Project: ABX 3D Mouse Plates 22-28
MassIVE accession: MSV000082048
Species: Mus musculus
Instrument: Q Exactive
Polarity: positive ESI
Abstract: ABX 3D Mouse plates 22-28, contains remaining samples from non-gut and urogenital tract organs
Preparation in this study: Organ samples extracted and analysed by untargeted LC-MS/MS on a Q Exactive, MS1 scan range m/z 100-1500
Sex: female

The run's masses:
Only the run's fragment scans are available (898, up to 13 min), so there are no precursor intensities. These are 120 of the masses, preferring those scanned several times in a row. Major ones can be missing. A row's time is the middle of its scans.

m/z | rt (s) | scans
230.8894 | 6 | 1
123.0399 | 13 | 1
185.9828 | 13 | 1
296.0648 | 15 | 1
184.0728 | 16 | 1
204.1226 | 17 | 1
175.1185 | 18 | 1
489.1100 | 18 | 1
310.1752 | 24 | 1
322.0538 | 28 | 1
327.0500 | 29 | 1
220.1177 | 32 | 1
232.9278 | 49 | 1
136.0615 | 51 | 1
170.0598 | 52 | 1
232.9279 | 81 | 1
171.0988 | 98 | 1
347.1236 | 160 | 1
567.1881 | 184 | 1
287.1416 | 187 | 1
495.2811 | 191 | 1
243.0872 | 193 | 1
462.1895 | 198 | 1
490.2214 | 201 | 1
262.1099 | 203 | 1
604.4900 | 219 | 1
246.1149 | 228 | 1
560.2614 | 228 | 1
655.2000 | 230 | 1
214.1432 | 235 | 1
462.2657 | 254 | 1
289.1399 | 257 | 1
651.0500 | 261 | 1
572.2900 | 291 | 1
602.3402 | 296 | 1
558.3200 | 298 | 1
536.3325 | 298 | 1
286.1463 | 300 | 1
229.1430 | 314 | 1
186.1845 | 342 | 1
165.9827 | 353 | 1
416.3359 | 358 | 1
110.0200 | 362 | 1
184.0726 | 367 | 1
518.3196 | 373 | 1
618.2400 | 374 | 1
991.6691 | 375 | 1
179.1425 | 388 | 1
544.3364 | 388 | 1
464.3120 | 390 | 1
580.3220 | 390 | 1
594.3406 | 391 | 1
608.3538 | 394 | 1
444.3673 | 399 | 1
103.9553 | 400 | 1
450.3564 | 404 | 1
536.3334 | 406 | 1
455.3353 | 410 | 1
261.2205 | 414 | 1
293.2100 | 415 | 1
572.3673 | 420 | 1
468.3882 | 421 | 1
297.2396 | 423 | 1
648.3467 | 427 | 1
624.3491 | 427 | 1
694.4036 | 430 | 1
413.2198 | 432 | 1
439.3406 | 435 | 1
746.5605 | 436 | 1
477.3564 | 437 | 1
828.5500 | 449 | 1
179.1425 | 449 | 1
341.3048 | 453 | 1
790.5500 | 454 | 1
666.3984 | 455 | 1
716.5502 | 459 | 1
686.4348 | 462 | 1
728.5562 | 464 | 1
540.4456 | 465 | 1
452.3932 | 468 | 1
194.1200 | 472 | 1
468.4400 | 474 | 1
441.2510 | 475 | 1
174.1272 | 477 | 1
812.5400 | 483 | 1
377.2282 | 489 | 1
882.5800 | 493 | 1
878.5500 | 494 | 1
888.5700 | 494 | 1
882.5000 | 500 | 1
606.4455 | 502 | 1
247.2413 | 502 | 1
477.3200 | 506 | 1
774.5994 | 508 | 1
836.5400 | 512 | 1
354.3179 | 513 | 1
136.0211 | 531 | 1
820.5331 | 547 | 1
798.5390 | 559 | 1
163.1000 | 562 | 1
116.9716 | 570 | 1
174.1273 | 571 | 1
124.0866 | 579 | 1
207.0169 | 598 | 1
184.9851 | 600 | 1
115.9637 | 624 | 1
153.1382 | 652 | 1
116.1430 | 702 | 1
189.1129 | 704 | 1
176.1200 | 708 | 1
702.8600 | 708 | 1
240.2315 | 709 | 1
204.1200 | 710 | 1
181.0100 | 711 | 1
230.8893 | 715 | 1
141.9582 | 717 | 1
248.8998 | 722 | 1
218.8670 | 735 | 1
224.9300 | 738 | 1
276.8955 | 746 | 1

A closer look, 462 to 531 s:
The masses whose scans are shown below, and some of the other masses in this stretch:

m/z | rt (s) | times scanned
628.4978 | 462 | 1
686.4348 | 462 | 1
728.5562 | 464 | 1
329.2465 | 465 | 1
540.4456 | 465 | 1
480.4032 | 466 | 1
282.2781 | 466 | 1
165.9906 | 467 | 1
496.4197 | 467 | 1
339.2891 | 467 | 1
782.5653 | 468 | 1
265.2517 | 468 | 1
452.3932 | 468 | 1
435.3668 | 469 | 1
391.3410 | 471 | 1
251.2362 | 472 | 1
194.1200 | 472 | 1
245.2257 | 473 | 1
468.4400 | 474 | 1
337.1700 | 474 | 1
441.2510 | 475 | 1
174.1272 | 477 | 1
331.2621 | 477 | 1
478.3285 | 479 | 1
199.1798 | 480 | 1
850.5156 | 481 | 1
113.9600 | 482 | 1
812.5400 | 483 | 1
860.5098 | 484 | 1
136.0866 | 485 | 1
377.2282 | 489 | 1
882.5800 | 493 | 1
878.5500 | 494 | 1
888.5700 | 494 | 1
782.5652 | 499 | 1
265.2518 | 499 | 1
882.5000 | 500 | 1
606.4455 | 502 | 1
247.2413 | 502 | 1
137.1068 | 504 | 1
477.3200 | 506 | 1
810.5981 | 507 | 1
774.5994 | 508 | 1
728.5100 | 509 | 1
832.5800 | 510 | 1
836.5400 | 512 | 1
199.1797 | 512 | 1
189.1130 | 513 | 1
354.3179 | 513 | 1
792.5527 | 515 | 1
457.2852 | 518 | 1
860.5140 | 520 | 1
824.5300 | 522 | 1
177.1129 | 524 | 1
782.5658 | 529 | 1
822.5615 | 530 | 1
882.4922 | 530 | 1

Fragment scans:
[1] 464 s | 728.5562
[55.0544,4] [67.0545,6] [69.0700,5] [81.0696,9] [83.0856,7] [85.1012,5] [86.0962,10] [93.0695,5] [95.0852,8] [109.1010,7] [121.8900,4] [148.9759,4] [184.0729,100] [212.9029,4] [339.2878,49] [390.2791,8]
Composition C41H79NO7P+; not identified further. Class: Glycerophospholipids.
Annotated peaks:
- 55.0544 C4H7+
- 67.0545 C5H7+
- 69.0700 C5H9+
- 81.0696 C6H9+
- 83.0856 C6H11+
- 85.1012 C6H13+
- 86.0962 C5H12N+
- 93.0695 C7H9+
- 95.0852 C7H11+
- 109.1010 C8H13+
- 184.0729 C5H15NO4P+
- 339.2878 C21H39O3+
- 390.2791 C27H36NO+

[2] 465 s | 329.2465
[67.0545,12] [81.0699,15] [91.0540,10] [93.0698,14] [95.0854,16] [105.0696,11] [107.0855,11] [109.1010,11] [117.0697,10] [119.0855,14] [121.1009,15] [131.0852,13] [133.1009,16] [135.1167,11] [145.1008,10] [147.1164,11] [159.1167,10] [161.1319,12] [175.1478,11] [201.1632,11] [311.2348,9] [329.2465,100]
Composition C22H33O2+; not identified further. Class: Fatty Acyls.
Annotated peaks:
- 67.0545 C5H7+
- 81.0699 C6H9+
- 91.0540 C7H7+
- 93.0698 C7H9+
- 95.0854 C7H11+
- 105.0696 C8H9+
- 107.0855 C8H11+
- 109.1010 C8H13+
- 117.0697 C9H9+
- 119.0855 C9H11+
- 121.1009 C9H13+
- 131.0852 C10H11+
- 133.1009 C10H13+
- 135.1167 C10H15+
- 145.1008 C11H13+
- 147.1164 C11H15+
- 159.1167 C12H15+
- 161.1319 C12H17+
- 175.1478 C13H19+
- 201.1632 C15H21+
- 329.2465 C22H33O2+ precursor

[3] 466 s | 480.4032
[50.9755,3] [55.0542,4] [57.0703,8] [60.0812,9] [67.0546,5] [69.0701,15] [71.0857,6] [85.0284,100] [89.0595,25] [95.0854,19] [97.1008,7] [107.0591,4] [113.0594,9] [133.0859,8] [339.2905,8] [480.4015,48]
Composition C29H54NO4+; not identified further. Class: Fatty Acyls.
Annotated peaks:
- 55.0542 C4H7+
- 57.0703 C4H9+
- 60.0812 C3H10N+
- 67.0546 C5H7+
- 69.0701 C5H9+
- 71.0857 C5H11+
- 85.0284 C4H5O2+
- 95.0854 C7H11+
- 97.1008 C7H13+
- 113.0594 C6H9O2+
- 480.4015 C29H54NO4+ precursor

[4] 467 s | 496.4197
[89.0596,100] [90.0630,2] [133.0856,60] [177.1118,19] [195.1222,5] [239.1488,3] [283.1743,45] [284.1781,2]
Ion C26H58NO7+, likely [M+NH4]+ of C26H54O7; structure open. Class: Organooxygen compounds.
Annotated peaks:
- 195.1222 C8H19O5+
- 283.1743 C12H27O7+

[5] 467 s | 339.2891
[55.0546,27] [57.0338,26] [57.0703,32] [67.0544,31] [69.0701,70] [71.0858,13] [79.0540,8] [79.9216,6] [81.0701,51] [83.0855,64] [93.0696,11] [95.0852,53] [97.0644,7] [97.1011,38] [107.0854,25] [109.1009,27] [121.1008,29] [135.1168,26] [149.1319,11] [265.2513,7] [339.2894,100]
Composition C21H39O3+; not identified further. Class: Glycerolipids.
Annotated peaks:
- 55.0546 C4H7+
- 57.0338 C3H5O+
- 57.0703 C4H9+
- 67.0544 C5H7+
- 69.0701 C5H9+
- 71.0858 C5H11+
- 79.0540 C6H7+
- 81.0701 C6H9+
- 83.0855 C6H11+
- 93.0696 C7H9+
- 95.0852 C7H11+
- 97.0644 C6H9O+
- 97.1011 C7H13+
- 107.0854 C8H11+
- 109.1009 C8H13+
- 121.1008 C9H13+
- 135.1168 C10H15+
- 149.1319 C11H17+
- 265.2513 C18H33O+ (C3H6O2 lost)
- 339.2894 C21H39O3+ precursor

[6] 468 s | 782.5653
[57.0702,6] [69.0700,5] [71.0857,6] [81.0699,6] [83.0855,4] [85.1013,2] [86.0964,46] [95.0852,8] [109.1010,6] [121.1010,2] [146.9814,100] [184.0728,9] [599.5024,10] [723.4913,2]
Lipid PC 34:1 (C42H82NO8P, [M+Na]+); chains and positions are not fixed.
Annotated peaks:
- 57.0702 C4H9+
- 69.0700 C5H9+
- 71.0857 C5H11+
- 81.0699 C6H9+
- 83.0855 C6H11+
- 86.0964 C5H12N+
- 95.0852 C7H11+
- 109.1010 C8H13+
- 146.9814 C2H5NaO4P+

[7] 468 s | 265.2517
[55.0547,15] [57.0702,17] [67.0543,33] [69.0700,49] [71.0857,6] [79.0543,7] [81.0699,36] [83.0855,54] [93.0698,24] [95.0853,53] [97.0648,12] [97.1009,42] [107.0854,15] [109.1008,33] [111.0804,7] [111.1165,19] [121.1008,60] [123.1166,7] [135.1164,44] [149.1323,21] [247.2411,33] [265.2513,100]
Composition C18H33O+; not identified further. Class: Fatty Acyls.
Annotated peaks:
- 55.0547 C4H7+
- 57.0702 C4H9+
- 67.0543 C5H7+
- 69.0700 C5H9+
- 71.0857 C5H11+
- 79.0543 C6H7+
- 81.0699 C6H9+
- 83.0855 C6H11+
- 93.0698 C7H9+
- 95.0853 C7H11+
- 97.0648 C6H9O+
- 97.1009 C7H13+
- 107.0854 C8H11+
- 109.1008 C8H13+
- 111.0804 C7H11O+
- 111.1165 C8H15+
- 121.1008 C9H13+
- 123.1166 C9H15+
- 135.1164 C10H15+
- 149.1323 C11H17+
- 247.2411 C18H31+ (H2O lost)
- 265.2513 C18H33O+ precursor

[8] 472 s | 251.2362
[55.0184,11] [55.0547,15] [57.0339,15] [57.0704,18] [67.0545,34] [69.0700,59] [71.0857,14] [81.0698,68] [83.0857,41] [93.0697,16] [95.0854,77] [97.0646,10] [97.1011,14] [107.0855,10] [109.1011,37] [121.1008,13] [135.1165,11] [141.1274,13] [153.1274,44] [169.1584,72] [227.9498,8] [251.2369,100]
Composition C17H31O+; not identified further. Class: Organooxygen compounds.
Annotated peaks:
- 55.0184 C3H3O+
- 55.0547 C4H7+
- 57.0339 C3H5O+
- 57.0704 C4H9+
- 67.0545 C5H7+
- 69.0700 C5H9+
- 71.0857 C5H11+
- 81.0698 C6H9+
- 83.0857 C6H11+
- 93.0697 C7H9+
- 95.0854 C7H11+
- 97.0646 C6H9O+
- 97.1011 C7H13+
- 107.0855 C8H11+
- 109.1011 C8H13+
- 121.1008 C9H13+
- 135.1165 C10H15+
- 141.1274 C9H17O+
- 153.1274 C10H17O+ (C7H14 lost)
- 169.1584 C11H21O+ (C6H10 lost)
- 251.2369 C17H31O+ precursor

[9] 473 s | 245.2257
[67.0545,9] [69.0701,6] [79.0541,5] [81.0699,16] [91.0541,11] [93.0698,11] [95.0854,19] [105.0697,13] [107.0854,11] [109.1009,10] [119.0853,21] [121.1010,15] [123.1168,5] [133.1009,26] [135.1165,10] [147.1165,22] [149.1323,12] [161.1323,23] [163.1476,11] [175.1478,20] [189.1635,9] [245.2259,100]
Composition C18H29+; not identified further.
Annotated peaks:
- 67.0545 C5H7+
- 69.0701 C5H9+
- 79.0541 C6H7+
- 81.0699 C6H9+
- 91.0541 C7H7+
- 93.0698 C7H9+
- 95.0854 C7H11+
- 105.0697 C8H9+
- 107.0854 C8H11+
- 109.1009 C8H13+
- 119.0853 C9H11+
- 121.1010 C9H13+
- 123.1168 C9H15+
- 133.1009 C10H13+
- 135.1165 C10H15+
- 147.1165 C11H15+ (C7H14 lost)
- 149.1323 C11H17+ (C7H12 lost)
- 161.1323 C12H17+ (C6H12 lost)
- 163.1476 C12H19+ (C6H10 lost)
- 175.1478 C13H19+ (C5H10 lost)
- 189.1635 C14H21+ (C4H8 lost)
- 245.2259 C18H29+ precursor

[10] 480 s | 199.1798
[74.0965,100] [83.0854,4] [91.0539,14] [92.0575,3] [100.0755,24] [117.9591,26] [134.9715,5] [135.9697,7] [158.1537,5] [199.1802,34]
Ion C11H23N2O+, likely [M+H]+ of C11H22N2O; structure open. Class: Organic carbonic acids and derivatives.
Candidates for C11H22N2O [M+H]+, with the chance of each:
- 38% 3-cyclohexyl-1,1-diethylurea, CCN(CC)C(=O)NC1CCCCC1
- 62% not listed
Annotated peaks:
- 74.0965 C4H12N+
- 91.0539 C7H7+
- 100.0755 C5H10NO+ (C6H13N lost)
- 158.1537 C9H20NO+ (C2H3N lost)
- 199.1802 C11H23N2O+ precursor

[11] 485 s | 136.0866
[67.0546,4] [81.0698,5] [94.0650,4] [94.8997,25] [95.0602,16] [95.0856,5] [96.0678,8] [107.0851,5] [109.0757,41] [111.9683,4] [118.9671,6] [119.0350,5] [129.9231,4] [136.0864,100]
Composition C7H10N3+; not identified further.
Annotated peaks:
- 67.0546 C5H7+ (C2H3N3 lost)
- 81.0698 C6H9+ (CHN3 lost)
- 94.0650 C6H8N+ (CH2N2 lost)
- 95.0602 C5H7N2+ (C2H3N lost)
- 109.0757 C6H9N2+ (HCN lost)
- 136.0864 C7H10N3+ precursor

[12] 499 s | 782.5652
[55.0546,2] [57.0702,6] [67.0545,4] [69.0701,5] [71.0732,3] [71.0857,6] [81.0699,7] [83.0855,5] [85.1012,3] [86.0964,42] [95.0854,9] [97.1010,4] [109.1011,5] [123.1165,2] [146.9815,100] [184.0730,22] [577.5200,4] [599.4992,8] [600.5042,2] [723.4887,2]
Lipid PC 34:1 (C42H82NO8P, [M+Na]+); chains and positions are not fixed.
Annotated peaks:
- 57.0702 C4H9+
- 69.0701 C5H9+
- 71.0857 C5H11+
- 81.0699 C6H9+
- 83.0855 C6H11+
- 86.0964 C5H12N+
- 95.0854 C7H11+
- 109.1011 C8H13+
- 146.9815 C2H5NaO4P+
- 599.4992 C37H68NaO4+

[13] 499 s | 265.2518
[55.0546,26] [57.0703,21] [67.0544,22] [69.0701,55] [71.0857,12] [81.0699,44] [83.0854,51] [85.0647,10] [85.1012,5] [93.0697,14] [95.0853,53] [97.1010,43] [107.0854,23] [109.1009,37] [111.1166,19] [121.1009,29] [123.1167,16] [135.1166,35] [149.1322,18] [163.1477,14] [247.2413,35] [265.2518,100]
C18H34O2, seen as [M+H-H2O]+: FA 18:1. Compound class: fatty acid.
Annotated peaks:
- 55.0546 C4H7+
- 57.0703 C4H9+
- 67.0544 C5H7+
- 69.0701 C5H9+
- 71.0857 C5H11+
- 81.0699 C6H9+
- 83.0854 C6H11+
- 85.0647 C5H9O+
- 85.1012 C6H13+
- 93.0697 C7H9+
- 95.0853 C7H11+
- 97.1010 C7H13+
- 107.0854 C8H11+
- 109.1009 C8H13+
- 111.1166 C8H15+
- 121.1009 C9H13+
- 123.1167 C9H15+
- 135.1166 C10H15+
- 149.1322 C11H17+
- 163.1477 C12H19+
- 247.2413 C18H31+ (H2O lost)
- 265.2518 C18H33O+ precursor

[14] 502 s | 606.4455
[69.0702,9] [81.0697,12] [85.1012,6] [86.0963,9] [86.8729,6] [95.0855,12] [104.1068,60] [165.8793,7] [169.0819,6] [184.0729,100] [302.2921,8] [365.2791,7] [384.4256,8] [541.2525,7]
[M+H]+ of LPC 24:1, C32H64NO7P (rule-based lipid annotation). The chain is known only by its carbons and double bonds.
Annotated peaks:
- 69.0702 C5H9+
- 81.0697 C6H9+
- 85.1012 C6H13+
- 86.0963 C5H12N+
- 95.0855 C7H11+
- 104.1068 C5H14NO+
- 184.0729 C5H15NO4P+

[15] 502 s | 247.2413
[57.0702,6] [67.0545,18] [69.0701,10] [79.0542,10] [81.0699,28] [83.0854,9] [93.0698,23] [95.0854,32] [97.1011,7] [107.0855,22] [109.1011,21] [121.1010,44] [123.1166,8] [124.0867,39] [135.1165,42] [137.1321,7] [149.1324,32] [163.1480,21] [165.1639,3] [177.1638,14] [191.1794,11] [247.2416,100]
Comes out with scan 13, and together they fit one molecule, C18H34O2, as [M+H-H2O]+ there and [M+H-2H2O]+ here. That would make the ion C18H31+.
Annotated peaks:
- 57.0702 C4H9+
- 67.0545 C5H7+
- 69.0701 C5H9+
- 79.0542 C6H7+
- 81.0699 C6H9+
- 83.0854 C6H11+
- 93.0698 C7H9+
- 95.0854 C7H11+
- 97.1011 C7H13+
- 107.0855 C8H11+
- 109.1011 C8H13+
- 121.1010 C9H13+
- 123.1166 C9H15+
- 135.1165 C10H15+
- 137.1321 C10H17+
- 149.1324 C11H17+ (C7H14 lost)
- 163.1480 C12H19+ (C6H12 lost)
- 165.1639 C12H21+ (C6H10 lost)
- 177.1638 C13H21+ (C5H10 lost)
- 191.1794 C14H23+ (C4H8 lost)
- 247.2416 C18H31+ precursor

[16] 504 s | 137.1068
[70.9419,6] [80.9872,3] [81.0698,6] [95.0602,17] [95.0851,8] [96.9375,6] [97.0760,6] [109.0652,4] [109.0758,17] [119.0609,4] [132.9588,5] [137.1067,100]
Ion C8H13N2+, likely [M+H]+ of C8H12N2; structure open.
Candidates for C8H12N2 [M+H]+, with the chance of each:
- 9% 2-Methyl-3-propylpyrazine, CCCc1nccnc1C
- 4% 2-Methyl-5-propylpyrazine, CCCc1cnc(C)cn1
- 87% not listed
Annotated peaks:
- 81.0698 C6H9+ (C2H4N2 lost)
- 95.0602 C5H7N2+ (C3H6 lost)
- 95.0851 C7H11+ (CH2N2 lost)
- 97.0760 C5H9N2+ (C3H4 lost)
- 109.0758 C6H9N2+ (C2H4 lost)
- 137.1067 C8H13N2+ precursor

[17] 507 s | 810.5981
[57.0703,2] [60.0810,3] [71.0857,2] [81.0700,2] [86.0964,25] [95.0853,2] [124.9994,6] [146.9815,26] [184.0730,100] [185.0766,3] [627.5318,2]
Ion C46H85NO8P+, likely [M+H]+ of C46H84NO8P; structure open. Class: Glycerophospholipids.
Annotated peaks:
- 86.0964 C5H12N+
- 124.9994 C2H6O4P+
- 184.0730 C5H15NO4P+

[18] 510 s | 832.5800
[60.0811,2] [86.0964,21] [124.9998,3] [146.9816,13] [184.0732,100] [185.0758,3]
Comes out with scan 17, and the two masses fit one molecule, C46H84NO8P, as [M+H]+ there and [M+Na]+ here. Going by this scan only: Ion C48H83NO8P+, likely [M+H]+ of C48H82NO8P; structure open. Class: Glycerophospholipids.
Annotated peaks:
- 86.0964 C5H12N+
- 184.0732 C5H15NO4P+

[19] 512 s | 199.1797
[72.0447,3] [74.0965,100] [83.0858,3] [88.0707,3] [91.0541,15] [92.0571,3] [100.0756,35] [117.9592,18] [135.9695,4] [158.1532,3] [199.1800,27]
Ion C11H23N2O+, likely [M+H]+ of C11H22N2O; structure open. Class: Organic carbonic acids and derivatives.
Candidates for C11H22N2O [M+H]+, with the chance of each:
- 38% 3-cyclohexyl-1,1-diethylurea, CCN(CC)C(=O)NC1CCCCC1
- 62% not listed
Annotated peaks:
- 74.0965 C4H12N+
- 91.0541 C7H7+
- 100.0756 C5H10NO+ (C6H13N lost)
- 199.1800 C11H23N2O+ precursor

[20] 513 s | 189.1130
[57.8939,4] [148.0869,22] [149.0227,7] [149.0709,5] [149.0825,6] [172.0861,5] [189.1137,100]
Composition C10H13N4+; not identified further.
Annotated peaks:
- 148.0869 C8H10N3+ (C2H3N lost)
- 149.0825 C7H9N4+ (C3H4 lost)
- 172.0861 C10H10N3+ (NH3 lost)
- 189.1137 C10H13N4+ precursor

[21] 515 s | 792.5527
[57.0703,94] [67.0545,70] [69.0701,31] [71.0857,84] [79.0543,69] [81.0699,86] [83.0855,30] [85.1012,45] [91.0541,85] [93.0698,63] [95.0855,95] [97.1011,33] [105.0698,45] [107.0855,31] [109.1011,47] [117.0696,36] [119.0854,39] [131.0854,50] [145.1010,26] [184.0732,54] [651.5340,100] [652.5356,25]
Composition C45H79NO8P+; not identified further. Class: Glycerophospholipids.
Annotated peaks:
- 57.0703 C4H9+
- 67.0545 C5H7+
- 69.0701 C5H9+
- 71.0857 C5H11+
- 79.0543 C6H7+
- 81.0699 C6H9+
- 83.0855 C6H11+
- 85.1012 C6H13+
- 91.0541 C7H7+
- 93.0698 C7H9+
- 95.0855 C7H11+
- 97.1011 C7H13+
- 105.0698 C8H9+
- 107.0855 C8H11+
- 109.1011 C8H13+
- 117.0696 C9H9+
- 119.0854 C9H11+
- 131.0854 C10H11+
- 145.1010 C11H13+
- 184.0732 C5H15NO4P+
- 651.5340 C43H71O4+

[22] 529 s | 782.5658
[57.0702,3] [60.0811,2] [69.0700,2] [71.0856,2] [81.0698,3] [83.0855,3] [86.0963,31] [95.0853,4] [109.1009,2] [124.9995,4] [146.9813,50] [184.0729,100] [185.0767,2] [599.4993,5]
Composition C42H82NNaO8P+; not identified further. Class: Glycerophospholipids.
Annotated peaks:
- 86.0963 C5H12N+
- 95.0853 C7H11+
- 146.9813 C2H5NaO4P+
- 599.4993 C37H68NaO4+

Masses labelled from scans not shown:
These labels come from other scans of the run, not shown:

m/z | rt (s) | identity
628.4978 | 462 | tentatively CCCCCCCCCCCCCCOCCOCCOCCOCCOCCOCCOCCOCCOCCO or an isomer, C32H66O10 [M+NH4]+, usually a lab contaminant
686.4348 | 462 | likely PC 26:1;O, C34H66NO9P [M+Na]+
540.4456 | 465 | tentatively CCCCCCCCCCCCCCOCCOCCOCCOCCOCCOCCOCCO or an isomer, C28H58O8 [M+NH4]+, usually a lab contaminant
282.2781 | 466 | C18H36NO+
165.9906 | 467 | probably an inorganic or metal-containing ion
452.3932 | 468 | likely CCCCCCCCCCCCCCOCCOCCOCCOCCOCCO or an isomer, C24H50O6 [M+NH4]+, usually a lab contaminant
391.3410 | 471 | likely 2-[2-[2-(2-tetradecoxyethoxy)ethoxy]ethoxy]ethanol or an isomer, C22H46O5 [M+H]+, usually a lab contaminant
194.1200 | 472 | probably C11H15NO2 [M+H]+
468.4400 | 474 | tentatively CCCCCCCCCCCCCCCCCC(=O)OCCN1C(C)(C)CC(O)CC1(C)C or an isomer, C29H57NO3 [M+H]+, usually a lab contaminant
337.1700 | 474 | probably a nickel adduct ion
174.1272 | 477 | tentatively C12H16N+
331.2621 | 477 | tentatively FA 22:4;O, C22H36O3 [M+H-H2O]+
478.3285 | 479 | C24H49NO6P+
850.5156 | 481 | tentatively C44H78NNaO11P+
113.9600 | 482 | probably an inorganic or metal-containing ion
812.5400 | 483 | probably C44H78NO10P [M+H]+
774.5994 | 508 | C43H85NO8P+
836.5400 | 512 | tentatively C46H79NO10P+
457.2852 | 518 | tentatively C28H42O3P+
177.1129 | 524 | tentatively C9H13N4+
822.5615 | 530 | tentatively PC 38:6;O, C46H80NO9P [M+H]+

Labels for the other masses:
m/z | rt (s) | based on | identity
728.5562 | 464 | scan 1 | C41H79NO7P+
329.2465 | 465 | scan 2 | C22H33O2+
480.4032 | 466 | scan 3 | C29H54NO4+
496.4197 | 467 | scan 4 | probably C26H54O7 [M+NH4]+, in a PEG-type series, so probably a contaminant
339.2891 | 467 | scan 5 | C21H39O3+
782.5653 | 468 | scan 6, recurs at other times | PC 34:1, C42H82NO8P [M+Na]+ (perhaps background, or a peak's tail)
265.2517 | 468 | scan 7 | C18H33O+
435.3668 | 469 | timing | probably [M+H]+ of the molecule that gives 452.3932 (likely CCCCCCCCCCCCCCOCCOCCOCCOCCOCCO or an isomer), usually a lab contaminant
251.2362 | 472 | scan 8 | C17H31O+
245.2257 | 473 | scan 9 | C18H29+
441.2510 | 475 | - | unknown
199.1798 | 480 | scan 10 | probably C11H22N2O [M+H]+
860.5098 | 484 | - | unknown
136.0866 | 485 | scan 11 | C7H10N3+
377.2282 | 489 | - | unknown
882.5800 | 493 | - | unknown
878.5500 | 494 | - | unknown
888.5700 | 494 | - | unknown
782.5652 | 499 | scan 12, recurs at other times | PC 34:1, C42H82NO8P [M+Na]+ (perhaps background, or a peak's tail)
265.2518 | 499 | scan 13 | putatively FA 18:1, C18H34O2 [M+H-H2O]+
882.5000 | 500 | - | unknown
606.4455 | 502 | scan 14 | LPC 24:1, C32H64NO7P [M+H]+
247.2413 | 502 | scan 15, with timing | probably [M+H-2H2O]+ of the molecule that gives 265.2518 (putatively FA 18:1)
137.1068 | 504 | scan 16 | probably C8H12N2 [M+H]+
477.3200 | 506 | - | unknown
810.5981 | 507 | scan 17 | probably C46H84NO8P [M+H]+
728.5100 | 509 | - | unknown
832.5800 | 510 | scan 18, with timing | probably C48H82NO8P [M+H]+, though it may just be [M+Na]+ of the molecule that gives 810.5981 (C46H84NO8P)
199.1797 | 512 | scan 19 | probably C11H22N2O [M+H]+
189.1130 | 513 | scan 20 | C10H13N4+
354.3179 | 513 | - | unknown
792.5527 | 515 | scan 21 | C45H79NO8P+
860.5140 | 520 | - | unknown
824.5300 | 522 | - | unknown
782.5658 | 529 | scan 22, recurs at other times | C42H82NNaO8P+ (perhaps background, or a peak's tail)
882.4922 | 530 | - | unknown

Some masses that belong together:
- At 468 s, 2 masses probably come from one molecule, likely CCCCCCCCCCCCCCOCCOCCOCCOCCOCCO or an isomer (C24H50O6), usually a lab contaminant: 452.3932 [M+NH4]+ and 435.3668 [M+H]+.
- At 499 s, 2 masses probably come from one molecule, putatively FA 18:1 (C18H34O2): 265.2518 [M+H-H2O]+ and 247.2413 [M+H-2H2O]+.